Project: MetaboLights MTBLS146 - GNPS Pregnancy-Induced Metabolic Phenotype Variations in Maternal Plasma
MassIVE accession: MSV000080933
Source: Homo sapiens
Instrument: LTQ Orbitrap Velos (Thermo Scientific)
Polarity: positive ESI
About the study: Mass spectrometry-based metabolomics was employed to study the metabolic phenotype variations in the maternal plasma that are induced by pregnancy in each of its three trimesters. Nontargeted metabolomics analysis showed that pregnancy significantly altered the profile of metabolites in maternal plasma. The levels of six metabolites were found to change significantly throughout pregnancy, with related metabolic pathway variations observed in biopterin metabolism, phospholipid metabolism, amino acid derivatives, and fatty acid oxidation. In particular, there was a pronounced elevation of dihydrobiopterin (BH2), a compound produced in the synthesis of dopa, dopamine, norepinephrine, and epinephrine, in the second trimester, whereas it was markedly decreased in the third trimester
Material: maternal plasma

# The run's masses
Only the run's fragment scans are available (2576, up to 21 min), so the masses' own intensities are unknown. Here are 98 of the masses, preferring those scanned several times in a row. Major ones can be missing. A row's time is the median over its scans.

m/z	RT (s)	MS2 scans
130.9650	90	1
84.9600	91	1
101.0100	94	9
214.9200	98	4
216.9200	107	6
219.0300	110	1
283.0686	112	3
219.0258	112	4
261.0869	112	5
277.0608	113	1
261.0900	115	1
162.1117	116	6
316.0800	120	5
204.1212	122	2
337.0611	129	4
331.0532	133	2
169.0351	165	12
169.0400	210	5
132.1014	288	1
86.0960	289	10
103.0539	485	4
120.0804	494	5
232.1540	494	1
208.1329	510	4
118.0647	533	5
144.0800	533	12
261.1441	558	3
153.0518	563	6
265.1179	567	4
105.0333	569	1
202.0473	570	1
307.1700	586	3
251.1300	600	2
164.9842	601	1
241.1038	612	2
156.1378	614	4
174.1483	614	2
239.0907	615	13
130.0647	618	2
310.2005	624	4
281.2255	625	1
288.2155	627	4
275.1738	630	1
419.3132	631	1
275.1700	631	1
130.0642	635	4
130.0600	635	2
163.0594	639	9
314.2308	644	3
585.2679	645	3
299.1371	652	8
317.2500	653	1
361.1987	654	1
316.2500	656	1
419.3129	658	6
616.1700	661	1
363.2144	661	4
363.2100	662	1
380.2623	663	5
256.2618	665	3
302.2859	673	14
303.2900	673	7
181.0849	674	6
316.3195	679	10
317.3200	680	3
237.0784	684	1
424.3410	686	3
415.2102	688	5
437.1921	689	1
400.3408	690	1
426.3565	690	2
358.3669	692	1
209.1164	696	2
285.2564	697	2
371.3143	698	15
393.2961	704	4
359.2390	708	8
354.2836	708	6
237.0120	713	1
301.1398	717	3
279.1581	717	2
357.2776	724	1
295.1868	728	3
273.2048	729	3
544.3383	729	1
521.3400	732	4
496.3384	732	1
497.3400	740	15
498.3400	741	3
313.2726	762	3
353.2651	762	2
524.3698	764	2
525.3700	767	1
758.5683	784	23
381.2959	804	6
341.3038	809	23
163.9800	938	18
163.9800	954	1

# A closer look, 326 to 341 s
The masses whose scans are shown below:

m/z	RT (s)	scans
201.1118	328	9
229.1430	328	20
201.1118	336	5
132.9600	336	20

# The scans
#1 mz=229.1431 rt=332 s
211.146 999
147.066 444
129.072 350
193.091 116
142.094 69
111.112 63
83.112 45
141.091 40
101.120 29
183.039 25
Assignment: Composition C12H21O4+; not identified further. A better scan would help confirm this. Some main peaks are unassigned, so the spectrum may be mixed.

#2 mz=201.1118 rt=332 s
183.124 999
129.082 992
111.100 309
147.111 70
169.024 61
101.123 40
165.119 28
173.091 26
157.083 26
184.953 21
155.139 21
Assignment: Best ion formula, uncertain: C10H17O4+. A better scan would help confirm this. Some main peaks are unassigned, so the spectrum may be mixed.

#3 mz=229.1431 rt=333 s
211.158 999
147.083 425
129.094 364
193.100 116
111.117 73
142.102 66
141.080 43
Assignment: Best ion formula, uncertain: C12H21O4+. A better scan would help confirm this. Some main peaks are unassigned, so the spectrum may be mixed.

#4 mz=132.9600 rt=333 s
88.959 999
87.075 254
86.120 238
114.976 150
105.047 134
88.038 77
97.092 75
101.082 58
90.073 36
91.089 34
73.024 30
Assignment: Reads as inorganic or metal-containing ion. A better scan would help confirm this.

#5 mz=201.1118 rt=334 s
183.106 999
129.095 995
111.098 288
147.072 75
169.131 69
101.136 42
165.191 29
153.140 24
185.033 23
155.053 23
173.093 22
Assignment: Best ion formula, uncertain: C10H17O4+. A better scan would help confirm this. Some main peaks are unassigned, so the spectrum may be mixed.

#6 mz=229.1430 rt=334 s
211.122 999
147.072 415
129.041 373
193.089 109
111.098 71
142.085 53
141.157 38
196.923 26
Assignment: Best ion formula, uncertain: C12H21O4+. A better scan would help confirm this. Some main peaks are unassigned, so the spectrum may be mixed.

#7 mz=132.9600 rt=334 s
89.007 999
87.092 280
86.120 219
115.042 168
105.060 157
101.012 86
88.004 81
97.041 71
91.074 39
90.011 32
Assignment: Reads as inorganic or metal-containing ion. A better scan would help confirm this.

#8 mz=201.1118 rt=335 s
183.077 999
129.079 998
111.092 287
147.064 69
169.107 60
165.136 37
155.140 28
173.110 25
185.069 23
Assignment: Best ion formula, uncertain: C10H17O4+. A better scan would help confirm this. Some main peaks are unassigned, so the spectrum may be mixed.

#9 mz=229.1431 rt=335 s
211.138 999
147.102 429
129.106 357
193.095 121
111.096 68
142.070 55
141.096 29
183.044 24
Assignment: Best ion formula, uncertain: C12H21O4+. A better scan would help confirm this. Some main peaks are unassigned, so the spectrum may be mixed.

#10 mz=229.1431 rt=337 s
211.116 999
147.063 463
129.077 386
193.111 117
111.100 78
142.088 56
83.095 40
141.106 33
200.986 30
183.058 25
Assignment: Best ion formula, uncertain: C12H21O4+. A better scan would help confirm this. Some main peaks are unassigned, so the spectrum may be mixed.

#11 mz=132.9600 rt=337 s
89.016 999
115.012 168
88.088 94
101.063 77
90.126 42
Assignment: Reads as inorganic or metal-containing ion. A better scan would help confirm this.

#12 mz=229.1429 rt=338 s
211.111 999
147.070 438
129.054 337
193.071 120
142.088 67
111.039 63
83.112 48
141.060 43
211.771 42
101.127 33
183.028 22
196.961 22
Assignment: Composition C12H21O4+; not identified further. A better scan would help confirm this. Some main peaks are unassigned, so the spectrum may be mixed.

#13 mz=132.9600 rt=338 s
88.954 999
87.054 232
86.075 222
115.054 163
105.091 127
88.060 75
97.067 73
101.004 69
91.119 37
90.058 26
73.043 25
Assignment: Reads as inorganic or metal-containing ion. A better scan would help confirm this.

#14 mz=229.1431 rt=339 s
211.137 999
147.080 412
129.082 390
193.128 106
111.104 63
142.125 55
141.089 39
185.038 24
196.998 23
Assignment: Likely formula C12H20O4 ([M+H]+, ion C12H21O4+). Some main peaks are unassigned, so the spectrum may be mixed.

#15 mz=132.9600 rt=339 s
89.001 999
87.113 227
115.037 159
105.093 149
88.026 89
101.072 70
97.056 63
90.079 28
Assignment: Reads as inorganic or metal-containing ion. A better scan would help confirm this.

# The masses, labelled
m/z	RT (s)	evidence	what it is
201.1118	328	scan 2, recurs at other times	tentatively C10H17O4+ (the spectrum may be mixed) (perhaps background, or a peak's tail)
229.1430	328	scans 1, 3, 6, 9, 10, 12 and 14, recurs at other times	probably C12H20O4 [M+H]+ (the spectrum may be mixed) (perhaps background, or a peak's tail)
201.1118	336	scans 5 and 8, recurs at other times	tentatively C10H17O4+ (the spectrum may be mixed) (perhaps background, or a peak's tail)
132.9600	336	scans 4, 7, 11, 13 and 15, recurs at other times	probably an inorganic or metal-containing ion (perhaps background, or a peak's tail)